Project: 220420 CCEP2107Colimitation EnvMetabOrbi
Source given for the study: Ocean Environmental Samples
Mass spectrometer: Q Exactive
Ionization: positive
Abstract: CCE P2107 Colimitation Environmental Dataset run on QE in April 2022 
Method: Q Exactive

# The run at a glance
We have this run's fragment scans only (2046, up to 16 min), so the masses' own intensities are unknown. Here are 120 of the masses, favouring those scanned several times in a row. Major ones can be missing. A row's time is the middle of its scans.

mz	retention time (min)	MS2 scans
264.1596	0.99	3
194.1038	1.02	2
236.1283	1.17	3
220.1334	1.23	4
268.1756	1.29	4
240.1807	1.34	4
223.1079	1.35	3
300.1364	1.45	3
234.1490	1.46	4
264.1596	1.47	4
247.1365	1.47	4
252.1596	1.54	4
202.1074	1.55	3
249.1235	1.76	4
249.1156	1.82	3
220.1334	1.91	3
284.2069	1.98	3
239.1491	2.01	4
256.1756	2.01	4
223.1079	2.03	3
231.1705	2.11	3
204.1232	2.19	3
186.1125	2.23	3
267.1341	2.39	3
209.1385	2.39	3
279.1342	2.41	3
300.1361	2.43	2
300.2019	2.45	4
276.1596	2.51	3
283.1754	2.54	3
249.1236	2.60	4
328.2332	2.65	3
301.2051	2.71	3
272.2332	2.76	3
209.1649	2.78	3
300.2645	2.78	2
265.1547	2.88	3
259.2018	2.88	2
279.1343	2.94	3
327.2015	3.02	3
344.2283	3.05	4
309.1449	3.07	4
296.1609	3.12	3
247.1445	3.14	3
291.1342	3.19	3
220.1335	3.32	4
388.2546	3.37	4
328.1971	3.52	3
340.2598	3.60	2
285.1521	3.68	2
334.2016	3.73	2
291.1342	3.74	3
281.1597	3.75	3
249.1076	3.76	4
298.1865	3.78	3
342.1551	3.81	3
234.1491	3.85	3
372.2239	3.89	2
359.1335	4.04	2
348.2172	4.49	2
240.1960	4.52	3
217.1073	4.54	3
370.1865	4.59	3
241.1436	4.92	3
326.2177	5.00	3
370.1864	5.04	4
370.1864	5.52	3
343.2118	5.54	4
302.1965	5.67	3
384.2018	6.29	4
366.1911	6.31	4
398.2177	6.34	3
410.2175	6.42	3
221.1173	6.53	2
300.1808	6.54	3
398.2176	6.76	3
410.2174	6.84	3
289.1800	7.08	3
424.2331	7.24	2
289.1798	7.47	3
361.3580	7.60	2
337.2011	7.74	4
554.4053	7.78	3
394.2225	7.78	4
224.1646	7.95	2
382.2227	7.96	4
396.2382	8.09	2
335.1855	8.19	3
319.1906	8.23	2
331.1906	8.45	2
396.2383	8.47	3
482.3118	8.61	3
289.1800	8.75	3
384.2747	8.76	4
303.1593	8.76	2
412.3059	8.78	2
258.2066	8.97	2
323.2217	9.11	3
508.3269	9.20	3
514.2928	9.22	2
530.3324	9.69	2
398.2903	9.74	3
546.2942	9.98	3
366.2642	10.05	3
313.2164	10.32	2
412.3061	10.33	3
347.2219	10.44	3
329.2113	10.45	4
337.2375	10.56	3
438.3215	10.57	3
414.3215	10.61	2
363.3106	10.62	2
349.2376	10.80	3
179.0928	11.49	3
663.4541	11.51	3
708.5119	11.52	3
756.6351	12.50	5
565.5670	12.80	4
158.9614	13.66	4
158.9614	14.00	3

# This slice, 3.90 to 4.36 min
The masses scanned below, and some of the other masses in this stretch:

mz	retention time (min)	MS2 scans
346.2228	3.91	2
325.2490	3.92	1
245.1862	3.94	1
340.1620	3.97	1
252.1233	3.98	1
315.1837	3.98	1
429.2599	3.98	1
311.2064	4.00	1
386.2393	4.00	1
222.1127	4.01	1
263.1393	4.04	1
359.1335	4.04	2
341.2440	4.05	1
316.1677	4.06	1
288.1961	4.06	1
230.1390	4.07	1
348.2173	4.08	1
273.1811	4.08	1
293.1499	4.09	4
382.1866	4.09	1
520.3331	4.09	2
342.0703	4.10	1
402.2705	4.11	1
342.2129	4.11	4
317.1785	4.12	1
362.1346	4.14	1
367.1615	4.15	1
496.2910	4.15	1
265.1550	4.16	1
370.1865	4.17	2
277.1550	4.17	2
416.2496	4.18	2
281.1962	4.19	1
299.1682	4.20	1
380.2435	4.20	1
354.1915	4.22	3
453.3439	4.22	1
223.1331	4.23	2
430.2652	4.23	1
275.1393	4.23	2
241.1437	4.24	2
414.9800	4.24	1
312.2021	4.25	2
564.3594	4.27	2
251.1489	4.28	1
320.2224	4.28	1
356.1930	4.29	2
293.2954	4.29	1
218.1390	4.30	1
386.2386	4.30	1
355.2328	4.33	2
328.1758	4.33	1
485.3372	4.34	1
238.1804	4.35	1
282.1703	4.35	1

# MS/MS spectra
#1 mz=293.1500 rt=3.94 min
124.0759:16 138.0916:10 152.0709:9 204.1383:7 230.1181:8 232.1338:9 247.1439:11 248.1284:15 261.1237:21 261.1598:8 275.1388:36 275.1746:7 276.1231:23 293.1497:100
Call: Composition C15H21N2O4+; not identified further.
Annotated peaks: 124.0759 C7H10NO+ (C8H11NO3 lost); 138.0916 C8H12NO+ (C7H9NO3 lost); 152.0709 C8H10NO2+ (C7H11NO2 lost); 204.1383 C13H18NO+ (C2H3NO3 lost); 230.1181 C14H16NO2+ (CH5NO2 lost); 232.1338 C14H18NO2+ (CH3NO2 lost); 247.1439 C14H19N2O2+ (CH2O2 lost); 248.1284 C14H18NO3+ (CH3NO lost); 261.1237 C14H17N2O3+ (CH4O lost); 275.1388 C15H19N2O3+ (H2O lost); 276.1231 C15H18NO4+ (NH3 lost); 293.1497 C15H21N2O4+ (precursor)

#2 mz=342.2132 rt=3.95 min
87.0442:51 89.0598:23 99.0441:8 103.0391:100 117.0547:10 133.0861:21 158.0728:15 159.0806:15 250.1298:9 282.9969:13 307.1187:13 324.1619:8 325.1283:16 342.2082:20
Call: C14H32NO8+; most likely C14H28O8 as [M+NH4]+. No structure assigned.
Annotated peaks: 87.0442 C4H7O2+; 89.0598 C4H9O2+; 99.0441 C5H7O2+; 103.0391 C4H7O3+; 117.0547 C5H9O3+; 158.0728 C11H10O+•; 159.0806 C11H11O+

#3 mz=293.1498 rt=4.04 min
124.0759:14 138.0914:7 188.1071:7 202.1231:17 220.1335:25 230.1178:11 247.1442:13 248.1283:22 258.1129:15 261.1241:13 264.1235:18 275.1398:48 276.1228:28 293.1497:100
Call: Composition C15H21N2O4+; not identified further.
Annotated peaks: 124.0759 C7H10NO+ (C8H11NO3 lost); 138.0914 C8H12NO+ (C7H9NO3 lost); 188.1071 C12H14NO+ (C3H7NO3 lost); 202.1231 C13H16NO+ (C2H5NO3 lost); 220.1335 C13H18NO2+ (C2H3NO2 lost); 230.1178 C14H16NO2+ (CH5NO2 lost); 247.1442 C14H19N2O2+ (CH2O2 lost); 248.1283 C14H18NO3+ (CH3NO lost); 258.1129 C15H16NO3+ (H2O + NH3 lost); 261.1241 C14H17N2O3+ (CH4O lost); 264.1235 C14H18NO4+ (CH3N lost); 275.1398 C15H19N2O3+ (H2O lost); 276.1228 C15H18NO4+ (NH3 lost); 293.1497 C15H21N2O4+ (precursor)

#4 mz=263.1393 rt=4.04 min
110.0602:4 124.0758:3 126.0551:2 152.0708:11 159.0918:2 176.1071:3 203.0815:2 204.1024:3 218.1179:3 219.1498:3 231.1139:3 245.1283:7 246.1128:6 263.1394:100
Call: Composition C14H19N2O3+; not identified further.
Annotated peaks: 110.0602 C6H8NO+ (C8H11NO2 lost); 124.0758 C7H10NO+ (C7H9NO2 lost); 126.0551 C6H8NO2+ (C8H11NO lost); 152.0708 C8H10NO2+ (C6H9NO lost); 159.0918 C10H11N2+ (C4H8O3 lost); 176.1071 C11H14NO+ (C3H5NO2 lost); 203.0815 C11H11N2O2+ (C3H8O lost); 204.1024 C12H14NO2+ (C2H5NO lost); 218.1179 C13H16NO2+ (CH3NO lost); 219.1498 C13H19N2O+ (CO2 lost); 231.1139 C13H15N2O2+ (CH4O lost); 245.1283 C14H17N2O2+ (H2O lost); 246.1128 C14H16NO3+ (NH3 lost); 263.1394 C14H19N2O3+ (precursor)

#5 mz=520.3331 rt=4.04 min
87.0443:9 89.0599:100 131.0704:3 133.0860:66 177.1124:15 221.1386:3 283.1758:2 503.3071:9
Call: Putatively undecaethylene glycol (C22H46O12, [M+NH4]+): OCCOCCOCCOCCOCCOCCOCCOCCOCCOCCOCCO. Belongs to Organic oxygen compounds / Organooxygen compounds.
Annotated peaks: 87.0443 C4H7O2+; 89.0599 C4H9O2+ (*CCOCCO); 131.0704 C6H11O3+; 177.1124 C8H17O4+ (*CCOCCOCCOCCO); 221.1386 C10H21O5+ (*CCOCCOCCOCCOCCO); 503.3071 C22H47O12+ (NH3 lost)

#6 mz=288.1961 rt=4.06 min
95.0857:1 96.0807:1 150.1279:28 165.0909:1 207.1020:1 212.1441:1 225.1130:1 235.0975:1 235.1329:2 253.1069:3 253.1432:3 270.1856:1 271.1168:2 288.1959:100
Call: Composition C18H26NO2+; not identified further.
Annotated peaks: 95.0857 C7H11+ (C11H15NO2 lost); 150.1279 C10H16N+ (C8H10O2 lost); 212.1441 C15H18N+ (C3H8O2 lost); 288.1959 C18H26NO2+ (precursor)

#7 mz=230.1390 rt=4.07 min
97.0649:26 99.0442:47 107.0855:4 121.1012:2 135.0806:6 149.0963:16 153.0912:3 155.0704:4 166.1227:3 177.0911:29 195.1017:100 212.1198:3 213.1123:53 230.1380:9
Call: Composition C11H20NO4+; not identified further. Class: Lactones.
Annotated peaks: 97.0649 C6H9O+ (C5H11NO3 lost); 99.0442 C5H7O2+ (C6H13NO2 lost); 135.0806 C9H11O+; 149.0963 C10H13O+; 177.0911 C11H13O2+ (2 H2O + NH3 lost); 195.1017 C11H15O3+ (H2O + NH3 lost); 213.1123 C11H17O4+ (NH3 lost); 230.1380 C11H20NO4+ (precursor)

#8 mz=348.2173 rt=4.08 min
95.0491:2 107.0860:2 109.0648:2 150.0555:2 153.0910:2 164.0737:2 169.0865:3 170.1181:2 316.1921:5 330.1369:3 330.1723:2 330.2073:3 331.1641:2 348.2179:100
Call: C20H30NO4+; most likely C20H29NO4 as [M+H]+. No structure assigned.
Annotated peaks: 95.0491 C6H7O+; 107.0860 C8H11+; 109.0648 C7H9O+; 150.0555 C8H8NO2+ (C12H22O2 lost); 153.0910 C9H13O2+ (C11H17NO2 lost); 169.0865 C9H13O3+ (C11H17NO lost); 170.1181 C9H16NO2+ (C11H14O2 lost); 330.2073 C20H28NO3+ (H2O lost); 348.2179 C20H30NO4+ (precursor)

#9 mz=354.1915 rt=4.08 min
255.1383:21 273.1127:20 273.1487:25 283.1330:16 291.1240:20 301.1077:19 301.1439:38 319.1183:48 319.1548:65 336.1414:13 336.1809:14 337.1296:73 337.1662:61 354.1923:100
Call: C18H28NO6+; most likely C18H24O6 as [M+NH4]+. No structure assigned.
Annotated peaks: 255.1383 C17H19O2+; 273.1127 C16H17O4+; 273.1487 C17H21O3+; 283.1330 C18H19O3+; 291.1240 C16H19O5+; 301.1439 C18H21O4+ (2 H2O + NH3 lost); 319.1548 C18H23O5+ (H2O + NH3 lost); 336.1809 C18H26NO5+ (H2O lost); 354.1923 C18H28NO6+ (precursor)

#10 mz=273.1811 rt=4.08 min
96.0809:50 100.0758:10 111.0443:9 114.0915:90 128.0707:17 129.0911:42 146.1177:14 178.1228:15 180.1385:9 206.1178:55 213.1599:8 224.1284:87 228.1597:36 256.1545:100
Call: Composition C13H25N2O4+; not identified further. Class: Fatty Acyls.
Annotated peaks: 96.0809 C6H10N+ (C7H15NO4 lost); 100.0758 C5H10NO+ (C8H15NO3 lost); 111.0443 C6H7O2+ (C7H18N2O2 lost); 114.0915 C6H12NO+ (C7H13NO3 lost); 128.0707 C6H10NO2+ (C7H15NO2 lost); 129.0911 C7H13O2+ (C6H12N2O2 lost); 146.1177 C7H16NO2+ (C6H9NO2 lost); 178.1228 C11H16NO+; 180.1385 C11H18NO+ (C2H7NO3 lost); 206.1178 C12H16NO2+; 213.1599 C11H21N2O2+ (C2H4O2 lost); 224.1284 C12H18NO3+; 228.1597 C12H22NO3+ (CH3NO lost); 256.1545 C13H22NO4+ (NH3 lost)

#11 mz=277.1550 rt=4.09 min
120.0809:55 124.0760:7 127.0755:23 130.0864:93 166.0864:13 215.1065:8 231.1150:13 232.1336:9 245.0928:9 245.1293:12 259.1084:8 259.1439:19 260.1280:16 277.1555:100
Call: C15H21N2O3+; most likely C15H20N2O3 as [M+H]+. No structure assigned.
Annotated peaks: 120.0809 C8H10N+ (C7H11NO3 lost); 124.0760 C7H10NO+ (C8H11NO2 lost); 127.0755 C7H11O2+ (C8H10N2O lost); 130.0864 C6H12NO2+ (C9H9NO lost); 166.0864 C9H12NO2+ (C6H9NO lost); 215.1065 C14H15O2+ (CH6N2O lost); 232.1336 C14H18NO2+ (CH3NO lost); 245.1293 C14H17N2O2+ (CH4O lost); 259.1439 C15H19N2O2+ (H2O lost); 260.1280 C15H18NO3+ (NH3 lost); 277.1555 C15H21N2O3+ (precursor)

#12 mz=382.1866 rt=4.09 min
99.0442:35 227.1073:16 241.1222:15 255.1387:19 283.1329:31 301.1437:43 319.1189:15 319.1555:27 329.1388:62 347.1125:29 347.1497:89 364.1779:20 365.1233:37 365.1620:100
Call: Precursor loses H2O + NH3 to 347.1497. Fragments with one fitting formula: 99.0442 C5H7O2+.

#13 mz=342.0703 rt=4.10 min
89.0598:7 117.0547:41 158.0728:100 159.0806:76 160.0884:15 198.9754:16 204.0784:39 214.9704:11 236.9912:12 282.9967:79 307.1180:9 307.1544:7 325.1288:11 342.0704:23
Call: Tentative composition C15H21BrNO3+.
Annotated peaks: 117.0547 C5H9O3+; 158.0728 C11H10O+•; 159.0806 C11H11O+ (C4H10BrNO2 lost); 160.0884 C11H12O+•; 198.9754 C8H8BrO+ (C7H13NO2 lost); 204.0784 C12H12O3+•; 214.9704 C8H8BrO2+ (C7H13NO lost); 236.9912 C11H10BrO+ (C4H11NO2 lost); 282.9967 C12H12BrO3+ (C3H9N lost); 342.0704 C15H21BrNO3+ (precursor)

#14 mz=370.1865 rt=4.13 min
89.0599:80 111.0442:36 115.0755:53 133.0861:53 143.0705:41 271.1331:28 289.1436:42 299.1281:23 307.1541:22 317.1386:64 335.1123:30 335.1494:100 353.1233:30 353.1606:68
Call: Composition C18H28NO7+; not identified further.
Annotated peaks: 89.0599 C4H9O2+; 111.0442 C6H7O2+; 115.0755 C6H11O2+; 143.0705 C7H11O3+; 271.1331 C17H19O3+; 289.1436 C17H21O4+; 299.1281 C18H19O4+; 307.1541 C17H23O5+ (CH5NO2 lost); 317.1386 C18H21O5+ (2 H2O + NH3 lost); 335.1494 C18H23O6+ (H2O + NH3 lost); 353.1606 C18H25O7+ (NH3 lost)

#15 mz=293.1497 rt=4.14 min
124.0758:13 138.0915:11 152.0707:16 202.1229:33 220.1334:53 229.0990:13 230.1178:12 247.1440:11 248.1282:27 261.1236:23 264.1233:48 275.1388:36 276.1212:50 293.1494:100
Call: C15H21N2O4+; most likely C15H20N2O4 as [M+H]+. No structure assigned.
Annotated peaks: 124.0758 C7H10NO+ (C8H11NO3 lost); 138.0915 C8H12NO+ (C7H9NO3 lost); 152.0707 C8H10NO2+ (C7H11NO2 lost); 202.1229 C13H16NO+ (C2H5NO3 lost); 220.1334 C13H18NO2+ (C2H3NO2 lost); 230.1178 C14H16NO2+ (CH5NO2 lost); 247.1440 C14H19N2O2+ (CH2O2 lost); 248.1282 C14H18NO3+ (CH3NO lost); 261.1236 C14H17N2O3+ (CH4O lost); 264.1233 C14H18NO4+ (CH3N lost); 275.1388 C15H19N2O3+ (H2O lost); 293.1494 C15H21N2O4+ (precursor)

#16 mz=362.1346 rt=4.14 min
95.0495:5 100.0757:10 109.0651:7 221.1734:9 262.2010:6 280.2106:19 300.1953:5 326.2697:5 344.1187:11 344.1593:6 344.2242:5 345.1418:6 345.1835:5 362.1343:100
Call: Fragments with one fitting formula: 109.0651 C7H9O+, 100.0757 C5H10NO+, 95.0495 C6H7O+.

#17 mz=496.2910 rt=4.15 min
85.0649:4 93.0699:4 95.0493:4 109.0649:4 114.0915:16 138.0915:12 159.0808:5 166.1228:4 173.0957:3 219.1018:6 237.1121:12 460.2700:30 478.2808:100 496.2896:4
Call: Composition C26H42NO8+; not identified further.
Annotated peaks: 95.0493 C6H7O+; 114.0915 C6H12NO+; 138.0915 C8H12NO+; 159.0808 C11H11O+; 219.1018 C13H15O3+; 237.1121 C13H17O4+; 460.2700 C26H38NO6+ (2 H2O lost); 478.2808 C26H40NO7+ (H2O lost); 496.2896 C26H42NO8+ (precursor)

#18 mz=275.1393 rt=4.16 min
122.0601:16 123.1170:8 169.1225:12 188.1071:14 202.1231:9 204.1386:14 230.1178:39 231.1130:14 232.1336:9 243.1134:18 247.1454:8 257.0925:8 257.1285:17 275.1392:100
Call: Composition C15H19N2O3+; not identified further.
Annotated peaks: 122.0601 C7H8NO+ (C8H11NO2 lost); 123.1170 C9H15+ (C6H4N2O3 lost); 188.1071 C12H14NO+ (C3H5NO2 lost); 202.1231 C13H16NO+ (C2H3NO2 lost); 204.1386 C13H18NO+ (C2HNO2 lost); 230.1178 C14H16NO2+ (CH3NO lost); 231.1130 C13H15N2O2+ (C2H4O lost); 232.1336 C14H18NO2+ (HNCO lost); 243.1134 C14H15N2O2+ (CH4O lost); 257.1285 C15H17N2O2+ (H2O lost); 275.1392 C15H19N2O3+ (precursor)

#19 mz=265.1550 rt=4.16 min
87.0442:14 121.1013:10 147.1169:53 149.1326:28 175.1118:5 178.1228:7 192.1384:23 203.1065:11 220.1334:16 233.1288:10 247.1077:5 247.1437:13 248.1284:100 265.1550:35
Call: Composition C14H21N2O3+; not identified further.
Annotated peaks: 87.0442 C4H7O2+ (C10H14N2O lost); 147.1169 C11H15+ (C3H6N2O3 lost); 149.1326 C11H17+ (C3H4N2O3 lost); 175.1118 C12H15O+ (C2H6N2O2 lost); 178.1228 C11H16NO+ (C3H5NO2 lost); 192.1384 C12H18NO+ (C2H3NO2 lost); 203.1065 C13H15O2+ (CH6N2O lost); 220.1334 C13H18NO2+ (CH3NO lost); 233.1288 C13H17N2O2+ (CH4O lost); 247.1437 C14H19N2O2+ (H2O lost); 248.1284 C14H18NO3+ (NH3 lost); 265.1550 C14H21N2O3+ (precursor)

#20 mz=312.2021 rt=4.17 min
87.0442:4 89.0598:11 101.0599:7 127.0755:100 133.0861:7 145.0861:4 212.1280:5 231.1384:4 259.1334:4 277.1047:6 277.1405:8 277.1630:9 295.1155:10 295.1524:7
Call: C13H30NO7+; most likely C13H26O7 as [M+NH4]+. No structure assigned.
Annotated peaks: 87.0442 C4H7O2+; 89.0598 C4H9O2+; 101.0599 C5H9O2+; 127.0755 C7H11O2+; 212.1280 C11H18NO3+

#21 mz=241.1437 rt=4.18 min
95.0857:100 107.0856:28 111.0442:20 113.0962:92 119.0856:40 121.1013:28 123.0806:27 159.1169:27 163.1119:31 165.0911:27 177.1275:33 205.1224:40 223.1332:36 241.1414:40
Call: C13H21O4+; most likely C13H20O4 as [M+H]+. No structure assigned.
Annotated peaks: 95.0857 C7H11+ (C6H10O4 lost); 107.0856 C8H11+ (C5H10O4 lost); 111.0442 C6H7O2+ (C7H14O2 lost); 113.0962 C7H13O+ (C6H8O3 lost); 119.0856 C9H11+ (C4H10O4 lost); 123.0806 C8H11O+ (C5H10O3 lost); 159.1169 C12H15+; 163.1119 C11H15O+ (C2H6O3 lost); 165.0911 C10H13O2+ (C3H8O2 lost); 177.1275 C12H17O+ (CH2O2 + H2O lost); 205.1224 C13H17O2+ (2 H2O lost); 223.1332 C13H19O3+ (H2O lost); 241.1414 C13H21O4+ (precursor)

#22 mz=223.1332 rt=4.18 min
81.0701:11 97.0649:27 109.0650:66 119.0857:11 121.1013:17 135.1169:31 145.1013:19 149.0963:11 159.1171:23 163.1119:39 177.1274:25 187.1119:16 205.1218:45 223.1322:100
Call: Composition C13H19O3+; not identified further.
Annotated peaks: 81.0701 C6H9+ (C7H10O3 lost); 97.0649 C6H9O+ (C7H10O2 lost); 109.0650 C7H9O+ (C6H10O2 lost); 119.0857 C9H11+ (C4H8O3 lost); 135.1169 C10H15+ (C3H4O3 lost); 149.0963 C10H13O+ (C3H6O2 lost); 159.1171 C12H15+ (CH2O2 + H2O lost); 163.1119 C11H15O+ (C2H4O2 lost); 177.1274 C12H17O+ (CH2O2 lost); 187.1119 C13H15O+ (2 H2O lost); 205.1218 C13H17O2+ (H2O lost); 223.1322 C13H19O3+ (precursor)

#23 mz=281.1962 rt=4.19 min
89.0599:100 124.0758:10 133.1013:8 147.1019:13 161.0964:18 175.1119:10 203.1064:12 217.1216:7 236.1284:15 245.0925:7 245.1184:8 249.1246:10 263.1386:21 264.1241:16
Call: C13H29O6+; most likely C13H28O6 as [M+H]+. No structure assigned.
Annotated peaks: 89.0599 C4H9O2+ (C9H20O4 lost); 147.1019 C7H15O3+ (C6H14O3 lost)

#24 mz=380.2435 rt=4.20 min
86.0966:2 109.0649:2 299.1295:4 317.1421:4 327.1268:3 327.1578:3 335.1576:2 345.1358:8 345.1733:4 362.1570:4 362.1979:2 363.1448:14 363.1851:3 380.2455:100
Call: Fragments with one fitting formula: 109.0649 C7H9O+, 86.0966 C5H12N+. Commonly read as 86.0966 (leucine or isoleucine immonium), though other structures fit.

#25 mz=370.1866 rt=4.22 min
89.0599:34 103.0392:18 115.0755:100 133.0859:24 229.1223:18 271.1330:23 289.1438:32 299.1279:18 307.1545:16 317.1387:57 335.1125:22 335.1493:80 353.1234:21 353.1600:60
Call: C18H28NO7+; most likely C18H24O7 as [M+NH4]+. No structure assigned.
Annotated peaks: 89.0599 C4H9O2+; 103.0392 C4H7O3+; 115.0755 C6H11O2+; 229.1223 C15H17O2+; 271.1330 C17H19O3+; 289.1438 C17H21O4+; 299.1279 C18H19O4+; 307.1545 C17H23O5+ (CH5NO2 lost); 317.1387 C18H21O5+ (2 H2O + NH3 lost); 335.1493 C18H23O6+ (H2O + NH3 lost); 353.1600 C18H25O7+ (NH3 lost)

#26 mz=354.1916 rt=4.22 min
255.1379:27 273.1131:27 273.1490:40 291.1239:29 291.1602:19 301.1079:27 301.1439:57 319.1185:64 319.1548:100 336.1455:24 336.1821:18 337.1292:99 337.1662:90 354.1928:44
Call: C18H28NO6+; most likely C18H24O6 as [M+NH4]+. No structure assigned.
Annotated peaks: 255.1379 C17H19O2+; 273.1131 C16H17O4+; 273.1490 C17H21O3+; 291.1239 C16H19O5+; 291.1602 C17H23O4+ (CH5NO2 lost); 301.1439 C18H21O4+ (2 H2O + NH3 lost); 319.1548 C18H23O5+ (H2O + NH3 lost); 354.1928 C18H28NO6+ (precursor)

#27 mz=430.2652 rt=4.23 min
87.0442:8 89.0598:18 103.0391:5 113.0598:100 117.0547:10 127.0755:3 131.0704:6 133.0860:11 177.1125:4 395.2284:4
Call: C18H40NO10+; most likely C18H36O10 as [M+NH4]+. No structure assigned.
Annotated peaks: 87.0442 C4H7O2+; 89.0598 C4H9O2+; 103.0391 C4H7O3+; 113.0598 C6H9O2+; 117.0547 C5H9O3+; 131.0704 C6H11O3+

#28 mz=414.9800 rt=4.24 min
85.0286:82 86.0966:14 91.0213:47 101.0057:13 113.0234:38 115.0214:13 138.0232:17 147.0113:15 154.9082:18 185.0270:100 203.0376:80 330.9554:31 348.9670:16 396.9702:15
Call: Precursor loses H2O to 396.9702. Fragments with one fitting formula: 113.0234 C5H5O3+, 86.0966 C5H12N+, 85.0286 C4H5O2+.

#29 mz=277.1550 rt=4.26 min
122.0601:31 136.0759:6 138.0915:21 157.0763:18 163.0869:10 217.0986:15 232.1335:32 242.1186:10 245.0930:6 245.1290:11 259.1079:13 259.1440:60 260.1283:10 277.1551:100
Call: Tentative composition C15H21N2O3+.
Annotated peaks: 122.0601 C7H8NO+ (C8H13NO2 lost); 136.0759 C8H10NO+ (C7H11NO2 lost); 138.0915 C8H12NO+ (C7H9NO2 lost); 157.0763 C10H9N2+ (C5H12O3 lost); 163.0869 C9H11N2O+ (C6H10O2 lost); 232.1335 C14H18NO2+ (CH3NO lost); 242.1186 C15H16NO2+ (H2O + NH3 lost); 245.1290 C14H17N2O2+ (CH4O lost); 259.1440 C15H19N2O2+ (H2O lost); 260.1283 C15H18NO3+ (NH3 lost); 277.1551 C15H21N2O3+ (precursor)

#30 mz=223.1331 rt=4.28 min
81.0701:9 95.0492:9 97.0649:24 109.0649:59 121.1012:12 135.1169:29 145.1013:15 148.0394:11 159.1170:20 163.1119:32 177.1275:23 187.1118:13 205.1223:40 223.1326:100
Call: Composition C13H19O3+; not identified further.
Annotated peaks: 81.0701 C6H9+ (C7H10O3 lost); 95.0492 C6H7O+ (C7H12O2 lost); 97.0649 C6H9O+ (C7H10O2 lost); 109.0649 C7H9O+ (C6H10O2 lost); 135.1169 C10H15+ (C3H4O3 lost); 159.1170 C12H15+ (CH2O2 + H2O lost); 163.1119 C11H15O+ (C2H4O2 lost); 177.1275 C12H17O+ (CH2O2 lost); 187.1118 C13H15O+ (2 H2O lost); 205.1223 C13H17O2+ (H2O lost); 223.1326 C13H19O3+ (precursor)

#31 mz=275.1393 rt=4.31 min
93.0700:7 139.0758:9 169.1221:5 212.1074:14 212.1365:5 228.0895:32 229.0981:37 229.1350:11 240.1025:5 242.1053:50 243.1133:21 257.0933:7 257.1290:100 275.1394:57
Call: Composition C15H19N2O3+; not identified further.
Annotated peaks: 93.0700 C7H9+ (C8H10N2O3 lost); 139.0758 C8H11O2+ (C7H8N2O lost); 212.1074 C14H14NO+ (CH5NO2 lost); 228.0895 C13H12N2O2+•; 229.0981 C13H13N2O2+ (C2H6O lost); 240.1025 C15H14NO2+ (H2O + NH3 lost); 242.1053 C14H14N2O2+•; 243.1133 C14H15N2O2+ (CH4O lost); 257.1290 C15H17N2O2+ (H2O lost); 275.1394 C15H19N2O3+ (precursor)

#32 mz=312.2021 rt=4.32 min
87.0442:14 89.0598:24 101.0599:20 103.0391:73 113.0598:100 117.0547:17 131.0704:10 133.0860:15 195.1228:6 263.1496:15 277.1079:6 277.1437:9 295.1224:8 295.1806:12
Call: C13H30NO7+; most likely C13H26O7 as [M+NH4]+. No structure assigned.
Annotated peaks: 87.0442 C4H7O2+; 89.0598 C4H9O2+; 101.0599 C5H9O2+; 103.0391 C4H7O3+; 113.0598 C6H9O2+; 117.0547 C5H9O3+; 131.0704 C6H11O3+; 195.1228 C8H19O5+ (C5H11NO2 lost); 263.1496 C12H23O6+

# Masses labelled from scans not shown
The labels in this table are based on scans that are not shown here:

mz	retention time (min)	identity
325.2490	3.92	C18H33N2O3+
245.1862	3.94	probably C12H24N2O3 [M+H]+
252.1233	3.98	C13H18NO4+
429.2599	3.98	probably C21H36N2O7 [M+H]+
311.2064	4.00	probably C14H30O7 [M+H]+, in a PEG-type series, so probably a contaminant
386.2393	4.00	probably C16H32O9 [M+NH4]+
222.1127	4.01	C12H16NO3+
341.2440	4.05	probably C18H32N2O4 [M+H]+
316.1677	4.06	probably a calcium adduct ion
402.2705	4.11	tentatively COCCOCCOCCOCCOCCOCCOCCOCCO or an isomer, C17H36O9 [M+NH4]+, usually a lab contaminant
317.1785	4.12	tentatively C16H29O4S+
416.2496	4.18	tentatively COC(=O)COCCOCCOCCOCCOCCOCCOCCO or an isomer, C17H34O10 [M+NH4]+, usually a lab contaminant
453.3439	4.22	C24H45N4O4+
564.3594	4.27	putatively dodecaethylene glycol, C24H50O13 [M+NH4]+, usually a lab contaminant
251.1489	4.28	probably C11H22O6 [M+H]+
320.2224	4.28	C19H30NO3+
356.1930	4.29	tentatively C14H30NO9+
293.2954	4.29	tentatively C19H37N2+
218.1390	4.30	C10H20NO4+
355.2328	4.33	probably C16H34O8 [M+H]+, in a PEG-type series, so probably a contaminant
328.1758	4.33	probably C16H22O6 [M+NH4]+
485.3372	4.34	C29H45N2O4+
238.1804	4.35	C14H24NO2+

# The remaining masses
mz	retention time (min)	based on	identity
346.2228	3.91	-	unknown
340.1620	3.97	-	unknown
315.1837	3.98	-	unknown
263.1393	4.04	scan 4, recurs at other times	C14H19N2O3+ (perhaps background, or a peak's tail)
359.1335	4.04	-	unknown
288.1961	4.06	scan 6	C18H26NO2+
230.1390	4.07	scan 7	C11H20NO4+
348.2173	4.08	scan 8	probably C20H29NO4 [M+H]+
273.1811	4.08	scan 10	C13H25N2O4+
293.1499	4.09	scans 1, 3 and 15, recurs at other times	probably C15H20N2O4 [M+H]+ (perhaps background, or a peak's tail)
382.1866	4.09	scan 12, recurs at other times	unknown (perhaps background, or a peak's tail)
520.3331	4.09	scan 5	putatively undecaethylene glycol, C22H46O12 [M+NH4]+, usually a lab contaminant
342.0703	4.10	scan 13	tentatively C15H21BrNO3+
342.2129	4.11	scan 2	probably C14H28O8 [M+NH4]+
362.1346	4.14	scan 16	unknown
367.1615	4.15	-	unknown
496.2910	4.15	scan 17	C26H42NO8+
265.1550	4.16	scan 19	C14H21N2O3+
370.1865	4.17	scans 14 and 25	probably C18H24O7 [M+NH4]+
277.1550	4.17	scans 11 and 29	probably C15H20N2O3 [M+H]+
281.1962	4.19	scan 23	probably C13H28O6 [M+H]+
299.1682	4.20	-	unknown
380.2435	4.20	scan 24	unknown
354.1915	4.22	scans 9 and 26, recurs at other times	probably C18H24O6 [M+NH4]+ (perhaps background, or a peak's tail)
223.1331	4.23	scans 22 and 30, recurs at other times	C13H19O3+ (perhaps background, or a peak's tail)
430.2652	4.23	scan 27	probably C18H36O10 [M+NH4]+
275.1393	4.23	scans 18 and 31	C15H19N2O3+
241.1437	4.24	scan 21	probably C13H20O4 [M+H]+
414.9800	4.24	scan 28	unknown
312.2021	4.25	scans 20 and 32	probably C13H26O7 [M+NH4]+
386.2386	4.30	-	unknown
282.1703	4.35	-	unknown